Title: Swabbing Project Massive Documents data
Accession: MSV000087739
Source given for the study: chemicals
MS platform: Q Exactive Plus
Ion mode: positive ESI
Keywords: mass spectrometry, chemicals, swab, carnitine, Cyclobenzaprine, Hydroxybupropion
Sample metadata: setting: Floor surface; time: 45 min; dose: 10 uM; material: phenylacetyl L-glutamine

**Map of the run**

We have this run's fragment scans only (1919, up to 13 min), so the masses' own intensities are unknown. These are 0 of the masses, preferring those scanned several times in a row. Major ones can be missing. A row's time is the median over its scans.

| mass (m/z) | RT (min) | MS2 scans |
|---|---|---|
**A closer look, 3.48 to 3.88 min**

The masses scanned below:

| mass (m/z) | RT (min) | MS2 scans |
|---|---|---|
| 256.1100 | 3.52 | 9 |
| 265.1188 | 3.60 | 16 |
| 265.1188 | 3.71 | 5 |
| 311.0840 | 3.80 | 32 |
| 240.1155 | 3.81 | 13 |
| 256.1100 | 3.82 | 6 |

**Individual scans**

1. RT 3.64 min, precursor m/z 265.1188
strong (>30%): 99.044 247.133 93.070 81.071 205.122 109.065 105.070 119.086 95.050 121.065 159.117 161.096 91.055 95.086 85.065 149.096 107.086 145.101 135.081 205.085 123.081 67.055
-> Likely Phenylacetylglutamine, NC(=O)CCC(NC(=O)Cc1ccccc1)C(=O)O (C13H16N2O4, [M+H]+). Likely class: Carboxylic acids and derivatives. A better scan would help confirm this.
Possible structures for C13H16N2O4 [M+H]+ (probability):
0.75 Phenylacetylglutamine, NC(=O)CCC(NC(=O)Cc1ccccc1)C(=O)O
0.25 none of these
Fragment ions:
67.055 C5H7+
81.071 C6H9+
85.065 C5H9O+
91.055 C7H7+ benzyl/tropylium
93.070 C7H9+ (*Cc1ccccc1)
95.050 C6H7O+
95.086 C7H11+
99.044 C5H7O2+
105.070 C8H9+
107.086 C8H11+
109.065 C7H9O+
119.086 C9H11+
121.065 C8H9O+ (*C(=O)Cc1ccccc1)
123.081 C8H11O+
135.081 C9H11O+
145.101 C11H13+
149.096 C10H13O+
159.117 C12H15+
161.096 C11H13O+
205.085 C12H13O3+

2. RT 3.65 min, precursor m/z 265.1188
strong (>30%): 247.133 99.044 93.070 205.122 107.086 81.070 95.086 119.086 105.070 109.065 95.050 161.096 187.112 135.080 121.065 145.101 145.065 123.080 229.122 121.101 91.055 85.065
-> Ion formula C13H17N2O4+; adduct and structure open. Likely class: Carboxylic acids and derivatives. A better scan would help confirm this.
Fragment ions:
81.070 C6H9+
85.065 C5H9O+
91.055 C7H7+
93.070 C7H9+
95.050 C6H7O+
95.086 C7H11+
99.044 C5H7O2+
105.070 C8H9+
107.086 C8H11+
109.065 C7H9O+
119.086 C9H11+
121.065 C8H9O+
121.101 C9H13+
123.080 C8H11O+
135.080 C9H11O+
145.065 C10H9O+
145.101 C11H13+
161.096 C11H13O+

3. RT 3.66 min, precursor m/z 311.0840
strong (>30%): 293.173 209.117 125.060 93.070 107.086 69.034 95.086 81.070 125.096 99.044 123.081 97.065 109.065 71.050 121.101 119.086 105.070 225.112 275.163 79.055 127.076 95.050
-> Ion formula probably C12H15N4O4S+. A better scan would help confirm this.
Fragment ions:
69.034 C4H5O+
71.050 C4H7O+
79.055 C6H7+
81.070 C6H9+
93.070 C7H9+
95.050 C6H7O+
95.086 C7H11+
97.065 C6H9O+
99.044 C5H7O2+
105.070 C8H9+
107.086 C8H11+
109.065 C7H9O+
119.086 C9H11+
121.101 C9H13+
123.081 C8H11O+
125.060 C7H9O2+
125.096 C8H13O+
127.076 C7H11O2+
209.117 C10H15N3O2+•
225.112 C10H15N3O3+•

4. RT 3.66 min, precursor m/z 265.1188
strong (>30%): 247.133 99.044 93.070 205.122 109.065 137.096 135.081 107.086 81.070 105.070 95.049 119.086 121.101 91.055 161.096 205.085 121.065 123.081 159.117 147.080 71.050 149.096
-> Ion formula C13H17N2O4+; adduct and structure open. Likely class: Carboxylic acids and derivatives. A better scan would help confirm this.
Fragment ions:
71.050 C4H7O+
81.070 C6H9+
91.055 C7H7+
93.070 C7H9+
95.049 C6H7O+
99.044 C5H7O2+
105.070 C8H9+
107.086 C8H11+
109.065 C7H9O+
119.086 C9H11+
121.065 C8H9O+
121.101 C9H13+
123.081 C8H11O+
135.081 C9H11O+
137.096 C9H13O+
147.080 C10H11O+
149.096 C10H13O+
159.117 C12H15+
161.096 C11H13O+
205.085 C12H13O3+

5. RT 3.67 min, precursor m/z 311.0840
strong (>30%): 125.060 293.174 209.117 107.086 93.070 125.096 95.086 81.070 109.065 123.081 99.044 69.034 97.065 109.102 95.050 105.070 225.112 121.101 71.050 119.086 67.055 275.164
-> Likely Sulfadimethoxine, COc1cc(NS(=O)(=O)c2ccc(N)cc2)nc(OC)n1 or a close isomer (C12H14N4O4S, [M+H]+). A better scan would help confirm this.
Possible structures for C12H14N4O4S [M+H]+ (probability):
0.31 Sulfadimethoxine, COc1cc(NS(=O)(=O)c2ccc(N)cc2)nc(OC)n1
0.06 Sulfadoxine, COc1ncnc(NS(=O)(=O)c2ccc(N)cc2)c1OC
0.05 sulphamoprine, COc1cc(OC)nc(NS(=O)(=O)c2ccc(N)cc2)n1
0.58 none of these
Fragment ions:
67.055 C5H7+
69.034 C4H5O+
71.050 C4H7O+
81.070 C6H9+
93.070 C7H9+
95.050 C6H7O+
95.086 C7H11+
97.065 C6H9O+
99.044 C5H7O2+
105.070 C8H9+
107.086 C8H11+
109.065 C7H9O+
109.102 C8H13+
119.086 C9H11+
121.101 C9H13+
123.081 C8H11O+
125.060 C7H9O2+
125.096 C8H13O+
209.117 C10H15N3O2+•
225.112 C10H15N3O3+•

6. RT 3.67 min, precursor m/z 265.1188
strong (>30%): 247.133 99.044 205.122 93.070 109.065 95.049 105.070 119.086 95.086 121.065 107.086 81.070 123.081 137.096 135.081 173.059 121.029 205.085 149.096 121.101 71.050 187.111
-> Ion formula C13H17N2O4+; adduct and structure open. Likely class: Carboxylic acids and derivatives. A better scan would help confirm this.
Fragment ions:
71.050 C4H7O+
81.070 C6H9+
93.070 C7H9+
95.049 C6H7O+
95.086 C7H11+
99.044 C5H7O2+
105.070 C8H9+
107.086 C8H11+
109.065 C7H9O+
119.086 C9H11+
121.029 C7H5O2+
121.065 C8H9O+
121.101 C9H13+
123.081 C8H11O+
135.081 C9H11O+
137.096 C9H13O+
149.096 C10H13O+
173.059 C11H9O2+
205.085 C12H13O3+

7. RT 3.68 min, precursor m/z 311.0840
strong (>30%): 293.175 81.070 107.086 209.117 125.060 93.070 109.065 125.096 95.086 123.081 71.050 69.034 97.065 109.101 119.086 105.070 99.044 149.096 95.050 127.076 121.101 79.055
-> Ion formula probably C12H15N4O4S+. A better scan would help confirm this.
Fragment ions:
69.034 C4H5O+
71.050 C4H7O+
79.055 C6H7+
81.070 C6H9+
93.070 C7H9+
95.050 C6H7O+
95.086 C7H11+
97.065 C6H9O+
99.044 C5H7O2+
105.070 C8H9+
107.086 C8H11+
109.065 C7H9O+
109.101 C8H13+
119.086 C9H11+
121.101 C9H13+
123.081 C8H11O+
125.060 C7H9O2+
125.096 C8H13O+
127.076 C7H11O2+
149.096 C10H13O+
209.117 C10H15N3O2+•

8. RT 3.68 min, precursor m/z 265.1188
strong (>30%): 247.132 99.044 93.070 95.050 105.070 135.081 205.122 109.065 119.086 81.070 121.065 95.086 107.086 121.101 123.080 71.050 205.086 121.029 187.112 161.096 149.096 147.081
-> Ion formula C13H17N2O4+; adduct and structure open. Likely class: Carboxylic acids and derivatives. A better scan would help confirm this.
Fragment ions:
71.050 C4H7O+
81.070 C6H9+
93.070 C7H9+
95.050 C6H7O+
95.086 C7H11+
99.044 C5H7O2+
105.070 C8H9+
107.086 C8H11+
109.065 C7H9O+
119.086 C9H11+
121.029 C7H5O2+
121.065 C8H9O+
121.101 C9H13+
123.080 C8H11O+
135.081 C9H11O+
147.081 C10H11O+
149.096 C10H13O+
161.096 C11H13O+
205.086 C12H13O3+

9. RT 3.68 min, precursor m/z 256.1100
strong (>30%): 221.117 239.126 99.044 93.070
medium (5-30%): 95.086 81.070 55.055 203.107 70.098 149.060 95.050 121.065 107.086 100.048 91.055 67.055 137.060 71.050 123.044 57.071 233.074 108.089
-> By mass alone: 107.086 C8H11+, 95.086 C7H11+, 95.050 C6H7O+, 93.070 C7H9+, 91.055 C7H7+, 81.070 C6H9+, 67.055 C5H7+, 57.071 C4H9+, 55.055 C4H7+. Commonly read as 91.055 (benzyl or tropylium), though other structures fit.

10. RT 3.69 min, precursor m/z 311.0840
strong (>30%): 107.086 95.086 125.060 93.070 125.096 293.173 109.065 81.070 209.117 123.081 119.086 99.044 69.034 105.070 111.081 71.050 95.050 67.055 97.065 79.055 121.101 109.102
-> Likely Sulfadimethoxine, COc1cc(NS(=O)(=O)c2ccc(N)cc2)nc(OC)n1 or a close isomer (C12H14N4O4S, [M+H]+). A better scan would help confirm this.
Possible structures for C12H14N4O4S [M+H]+ (probability):
0.35 Sulfadimethoxine, COc1cc(NS(=O)(=O)c2ccc(N)cc2)nc(OC)n1
0.07 Sulfadoxine, COc1ncnc(NS(=O)(=O)c2ccc(N)cc2)c1OC
0.05 sulphamoprine, COc1cc(OC)nc(NS(=O)(=O)c2ccc(N)cc2)n1
0.53 none of these
Fragment ions:
67.055 C5H7+
69.034 C4H5O+
71.050 C4H7O+
79.055 C6H7+
81.070 C6H9+
93.070 C7H9+
95.050 C6H7O+
95.086 C7H11+
97.065 C6H9O+
99.044 C5H7O2+
105.070 C8H9+
107.086 C8H11+
109.065 C7H9O+
109.102 C8H13+
111.081 C7H11O+
119.086 C9H11+
121.101 C9H13+
123.081 C8H11O+
125.060 C7H9O2+
125.096 C8H13O+
209.117 C10H15N3O2+•

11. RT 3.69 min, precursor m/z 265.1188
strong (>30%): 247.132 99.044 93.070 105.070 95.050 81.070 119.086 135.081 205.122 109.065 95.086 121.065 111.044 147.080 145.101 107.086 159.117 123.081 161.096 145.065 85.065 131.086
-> Ion formula C13H17N2O4+; adduct and structure open. Likely class: Carboxylic acids and derivatives. A better scan would help confirm this.
Fragment ions:
81.070 C6H9+
85.065 C5H9O+
93.070 C7H9+
95.050 C6H7O+
95.086 C7H11+
99.044 C5H7O2+
105.070 C8H9+
107.086 C8H11+
109.065 C7H9O+
111.044 C6H7O2+
119.086 C9H11+
121.065 C8H9O+
123.081 C8H11O+
131.086 C10H11+
135.081 C9H11O+
145.065 C10H9O+
145.101 C11H13+
147.080 C10H11O+
159.117 C12H15+
161.096 C11H13O+

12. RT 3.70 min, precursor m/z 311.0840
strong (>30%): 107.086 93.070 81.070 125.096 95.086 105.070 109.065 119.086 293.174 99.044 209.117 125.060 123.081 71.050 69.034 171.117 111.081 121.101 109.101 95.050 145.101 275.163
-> Likely Sulfadimethoxine, COc1cc(NS(=O)(=O)c2ccc(N)cc2)nc(OC)n1 or a close isomer (C12H14N4O4S, [M+H]+). A better scan would help confirm this.
Possible structures for C12H14N4O4S [M+H]+ (probability):
0.35 Sulfadimethoxine, COc1cc(NS(=O)(=O)c2ccc(N)cc2)nc(OC)n1
0.07 Sulfadoxine, COc1ncnc(NS(=O)(=O)c2ccc(N)cc2)c1OC
0.05 sulphamoprine, COc1cc(OC)nc(NS(=O)(=O)c2ccc(N)cc2)n1
0.53 none of these
Fragment ions:
69.034 C4H5O+
71.050 C4H7O+
81.070 C6H9+
93.070 C7H9+
95.050 C6H7O+
95.086 C7H11+
99.044 C5H7O2+
105.070 C8H9+
107.086 C8H11+
109.065 C7H9O+
109.101 C8H13+
111.081 C7H11O+
119.086 C9H11+
121.101 C9H13+
123.081 C8H11O+
125.060 C7H9O2+
125.096 C8H13O+
209.117 C10H15N3O2+•

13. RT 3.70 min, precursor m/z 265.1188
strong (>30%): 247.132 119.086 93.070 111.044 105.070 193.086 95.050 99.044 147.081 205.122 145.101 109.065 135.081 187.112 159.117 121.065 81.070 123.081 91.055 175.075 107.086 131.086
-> Ion formula C13H17N2O4+; adduct and structure open. Likely class: Carboxylic acids and derivatives. A better scan would help confirm this.
Fragment ions:
81.070 C6H9+
91.055 C7H7+
93.070 C7H9+
95.050 C6H7O+
99.044 C5H7O2+
105.070 C8H9+
107.086 C8H11+
109.065 C7H9O+
111.044 C6H7O2+
119.086 C9H11+
121.065 C8H9O+
123.081 C8H11O+
131.086 C10H11+
135.081 C9H11O+
145.101 C11H13+
147.081 C10H11O+
159.117 C12H15+
175.075 C11H11O2+
193.086 C11H13O3+

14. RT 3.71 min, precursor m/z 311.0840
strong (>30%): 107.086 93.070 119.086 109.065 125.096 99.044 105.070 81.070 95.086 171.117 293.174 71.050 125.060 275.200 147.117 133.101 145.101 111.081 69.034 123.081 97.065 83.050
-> Likely Sulfadimethoxine, COc1cc(NS(=O)(=O)c2ccc(N)cc2)nc(OC)n1 or a close isomer (C12H14N4O4S, [M+H]+). Likely class: Benzene and substituted derivatives. A better scan would help confirm this.
Possible structures for C12H14N4O4S [M+H]+ (probability):
0.35 Sulfadimethoxine, COc1cc(NS(=O)(=O)c2ccc(N)cc2)nc(OC)n1
0.07 Sulfadoxine, COc1ncnc(NS(=O)(=O)c2ccc(N)cc2)c1OC
0.05 sulphamoprine, COc1cc(OC)nc(NS(=O)(=O)c2ccc(N)cc2)n1
0.53 none of these
Fragment ions:
69.034 C4H5O+
71.050 C4H7O+
81.070 C6H9+
83.050 C5H7O+
93.070 C7H9+
95.086 C7H11+
97.065 C6H9O+
99.044 C5H7O2+
105.070 C8H9+
107.086 C8H11+
109.065 C7H9O+
111.081 C7H11O+
119.086 C9H11+
123.081 C8H11O+
125.060 C7H9O2+
125.096 C8H13O+
133.101 C10H13+

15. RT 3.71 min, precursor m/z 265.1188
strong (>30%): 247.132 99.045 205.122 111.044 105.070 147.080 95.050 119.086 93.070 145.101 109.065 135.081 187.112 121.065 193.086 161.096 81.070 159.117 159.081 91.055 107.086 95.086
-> Ion formula C13H17N2O4+; adduct and structure open. Likely class: Carboxylic acids and derivatives. A better scan would help confirm this.
Fragment ions:
81.070 C6H9+
91.055 C7H7+
93.070 C7H9+
95.050 C6H7O+
95.086 C7H11+
99.045 C5H7O2+
105.070 C8H9+
107.086 C8H11+
109.065 C7H9O+
111.044 C6H7O2+
119.086 C9H11+
121.065 C8H9O+
135.081 C9H11O+
145.101 C11H13+
147.080 C10H11O+
159.081 C11H11O+
159.117 C12H15+
161.096 C11H13O+
193.086 C11H13O3+

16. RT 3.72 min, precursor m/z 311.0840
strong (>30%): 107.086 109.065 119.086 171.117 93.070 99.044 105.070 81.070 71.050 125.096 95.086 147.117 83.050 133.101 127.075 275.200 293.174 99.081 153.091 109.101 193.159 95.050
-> Likely Sulfadimethoxine, COc1cc(NS(=O)(=O)c2ccc(N)cc2)nc(OC)n1 or a close isomer (C12H14N4O4S, [M+H]+). Likely class: Benzene and substituted derivatives. A better scan would help confirm this.
Possible structures for C12H14N4O4S [M+H]+ (probability):
0.35 Sulfadimethoxine, COc1cc(NS(=O)(=O)c2ccc(N)cc2)nc(OC)n1
0.07 Sulfadoxine, COc1ncnc(NS(=O)(=O)c2ccc(N)cc2)c1OC
0.05 sulphamoprine, COc1cc(OC)nc(NS(=O)(=O)c2ccc(N)cc2)n1
0.53 none of these
Fragment ions:
71.050 C4H7O+
81.070 C6H9+
83.050 C5H7O+
93.070 C7H9+
95.050 C6H7O+
95.086 C7H11+
99.044 C5H7O2+
99.081 C6H11O+
105.070 C8H9+
107.086 C8H11+
109.065 C7H9O+
109.101 C8H13+
119.086 C9H11+
125.096 C8H13O+
127.075 C7H11O2+
133.101 C10H13+
153.091 C9H13O2+

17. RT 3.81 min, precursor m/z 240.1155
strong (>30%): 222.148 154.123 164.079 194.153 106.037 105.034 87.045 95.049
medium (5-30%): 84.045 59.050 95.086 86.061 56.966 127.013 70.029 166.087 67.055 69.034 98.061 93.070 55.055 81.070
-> By mass alone: 95.086 C7H11+, 93.070 C7H9+, 86.061 C4H8NO+, 84.045 C4H6NO+, 81.070 C6H9+, 70.029 C3H4NO+, 69.034 C4H5O+, 67.055 C5H7+, 59.050 C3H7O+, 55.055 C4H7+. Commonly read as 84.045 (glutamate or glutamine fragment), though other structures fit.

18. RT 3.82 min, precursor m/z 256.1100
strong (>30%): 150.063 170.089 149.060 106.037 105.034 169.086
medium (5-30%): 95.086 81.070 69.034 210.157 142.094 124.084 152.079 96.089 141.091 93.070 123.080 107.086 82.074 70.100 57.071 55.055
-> By mass alone: 107.086 C8H11+, 95.086 C7H11+, 93.070 C7H9+, 81.070 C6H9+, 69.034 C4H5O+, 57.071 C4H9+, 55.055 C4H7+.

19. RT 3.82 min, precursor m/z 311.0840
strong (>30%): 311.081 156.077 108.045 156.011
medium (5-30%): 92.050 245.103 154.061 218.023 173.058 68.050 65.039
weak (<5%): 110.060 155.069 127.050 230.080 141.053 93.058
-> Likely Sulfadimethoxine, COc1cc(NS(=O)(=O)c2ccc(N)cc2)nc(OC)n1 (C12H14N4O4S, [M+H]+). Likely class: Benzene and substituted derivatives.
Possible structures for C12H14N4O4S [M+H]+ (probability):
0.79 Sulfadimethoxine, COc1cc(NS(=O)(=O)c2ccc(N)cc2)nc(OC)n1
0.09 sulphamoprine, COc1cc(OC)nc(NS(=O)(=O)c2ccc(N)cc2)n1
0.05 Sulfadoxine, COc1ncnc(NS(=O)(=O)c2ccc(N)cc2)c1OC
0.07 none of these
Fragment ions:
65.039 C5H5+
68.050 C4H6N+
92.050 C6H6N+ (*c1ccc(N)cc1)
108.045 C6H6NO+
110.060 C6H8NO+
127.050 C5H7N2O2+
154.061 C6H8N3O2+ (*Nc1cc(OC)nc(OC)n1)
156.011 C6H6NO2S+ (*S(=O)(=O)c1ccc(N)cc1)
156.077 C6H10N3O2+ (*Nc1cc(OC)nc(OC)n1)
173.058 C9H7N3O+•
218.023 C6H8N3O4S+ (*S(=O)(=O)Nc1cc(OC)nc(OC)n1)
245.103 C12H13N4O2+
311.081 precursor

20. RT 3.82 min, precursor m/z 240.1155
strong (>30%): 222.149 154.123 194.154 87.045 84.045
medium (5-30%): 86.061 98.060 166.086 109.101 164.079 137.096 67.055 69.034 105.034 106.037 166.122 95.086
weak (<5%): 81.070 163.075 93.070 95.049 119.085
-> By mass alone: 109.101 C8H13+, 95.086 C7H11+, 86.061 C4H8NO+, 84.045 C4H6NO+, 69.034 C4H5O+, 67.055 C5H7+. Commonly read as 84.045 (glutamate or glutamine fragment), though other structures fit.

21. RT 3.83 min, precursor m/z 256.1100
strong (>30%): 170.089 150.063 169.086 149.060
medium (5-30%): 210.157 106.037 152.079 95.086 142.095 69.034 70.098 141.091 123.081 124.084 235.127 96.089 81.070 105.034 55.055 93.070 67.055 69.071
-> By mass alone: 95.086 C7H11+, 93.070 C7H9+, 81.070 C6H9+, 69.071 C5H9+, 69.034 C4H5O+, 67.055 C5H7+, 55.055 C4H7+.

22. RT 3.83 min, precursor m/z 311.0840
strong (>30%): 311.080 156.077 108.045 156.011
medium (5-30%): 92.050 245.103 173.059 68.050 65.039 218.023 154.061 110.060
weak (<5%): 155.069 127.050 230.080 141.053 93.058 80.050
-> Likely Sulfadimethoxine, COc1cc(NS(=O)(=O)c2ccc(N)cc2)nc(OC)n1 (C12H14N4O4S, [M+H]+). Likely class: Benzene and substituted derivatives.
Possible structures for C12H14N4O4S [M+H]+ (probability):
0.79 Sulfadimethoxine, COc1cc(NS(=O)(=O)c2ccc(N)cc2)nc(OC)n1
0.09 sulphamoprine, COc1cc(OC)nc(NS(=O)(=O)c2ccc(N)cc2)n1
0.05 Sulfadoxine, COc1ncnc(NS(=O)(=O)c2ccc(N)cc2)c1OC
0.07 none of these
Fragment ions:
65.039 C5H5+
68.050 C4H6N+
92.050 C6H6N+ (*c1ccc(N)cc1)
108.045 C6H6NO+
110.060 C6H8NO+
127.050 C5H7N2O2+
154.061 C6H8N3O2+ (*Nc1cc(OC)nc(OC)n1)
156.011 C6H6NO2S+ (*S(=O)(=O)c1ccc(N)cc1)
156.077 C6H10N3O2+ (*Nc1cc(OC)nc(OC)n1)
173.059 C9H7N3O+•
218.023 C6H8N3O4S+ (*S(=O)(=O)Nc1cc(OC)nc(OC)n1)
245.103 C12H13N4O2+
311.080 precursor

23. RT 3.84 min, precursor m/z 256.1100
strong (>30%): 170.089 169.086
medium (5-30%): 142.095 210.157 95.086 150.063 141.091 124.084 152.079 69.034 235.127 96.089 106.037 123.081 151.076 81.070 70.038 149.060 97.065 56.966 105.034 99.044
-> By mass alone: 95.086 C7H11+, 81.070 C6H9+, 69.034 C4H5O+.

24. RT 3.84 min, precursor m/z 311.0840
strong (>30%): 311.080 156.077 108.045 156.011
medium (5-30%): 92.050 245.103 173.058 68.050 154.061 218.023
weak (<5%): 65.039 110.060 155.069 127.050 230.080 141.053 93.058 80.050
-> Likely Sulfadimethoxine, COc1cc(NS(=O)(=O)c2ccc(N)cc2)nc(OC)n1 or a close isomer (C12H14N4O4S, [M+H]+).
Possible structures for C12H14N4O4S [M+H]+ (probability):
0.37 Sulfadimethoxine, COc1cc(NS(=O)(=O)c2ccc(N)cc2)nc(OC)n1
0.11 Sulfadoxine, COc1ncnc(NS(=O)(=O)c2ccc(N)cc2)c1OC
0.04 sulphamoprine, COc1cc(OC)nc(NS(=O)(=O)c2ccc(N)cc2)n1
0.48 none of these
Fragment ions:
65.039 C5H5+
68.050 C4H6N+
92.050 C6H6N+
108.045 C6H6NO+
110.060 C6H8NO+
127.050 C5H7N2O2+
154.061 C6H8N3O2+
156.011 C6H6NO2S+
156.077 C6H10N3O2+
173.058 C9H7N3O+•
218.023 C6H8N3O4S+
245.103 C12H13N4O2+
311.080 precursor

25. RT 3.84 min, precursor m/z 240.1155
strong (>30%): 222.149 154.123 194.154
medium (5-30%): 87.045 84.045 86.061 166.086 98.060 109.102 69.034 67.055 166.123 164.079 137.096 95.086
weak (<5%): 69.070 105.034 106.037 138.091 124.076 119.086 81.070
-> By mass alone: 109.102 C8H13+, 95.086 C7H11+, 86.061 C4H8NO+, 84.045 C4H6NO+, 69.034 C4H5O+, 67.055 C5H7+. Commonly read as 84.045 (glutamate or glutamine fragment), though other structures fit.

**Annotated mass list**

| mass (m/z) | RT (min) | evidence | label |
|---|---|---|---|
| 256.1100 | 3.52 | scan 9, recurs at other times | not assigned (perhaps background, or a peak's tail) |
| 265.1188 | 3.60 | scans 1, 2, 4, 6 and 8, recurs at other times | likely Phenylacetylglutamine, C13H16N2O4 [M+H]+ (perhaps background, or a peak's tail) |
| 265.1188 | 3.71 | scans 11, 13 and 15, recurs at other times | probably C13H17N2O4+ (perhaps background, or a peak's tail) |
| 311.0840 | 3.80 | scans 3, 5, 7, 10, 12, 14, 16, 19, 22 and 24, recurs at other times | likely Sulfadimethoxine or an isomer, C12H14N4O4S [M+H]+, often an added standard (perhaps background, or a peak's tail) |
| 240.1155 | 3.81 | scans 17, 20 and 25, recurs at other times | not assigned (perhaps background, or a peak's tail) |
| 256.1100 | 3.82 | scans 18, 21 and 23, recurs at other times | not assigned (perhaps background, or a peak's tail) |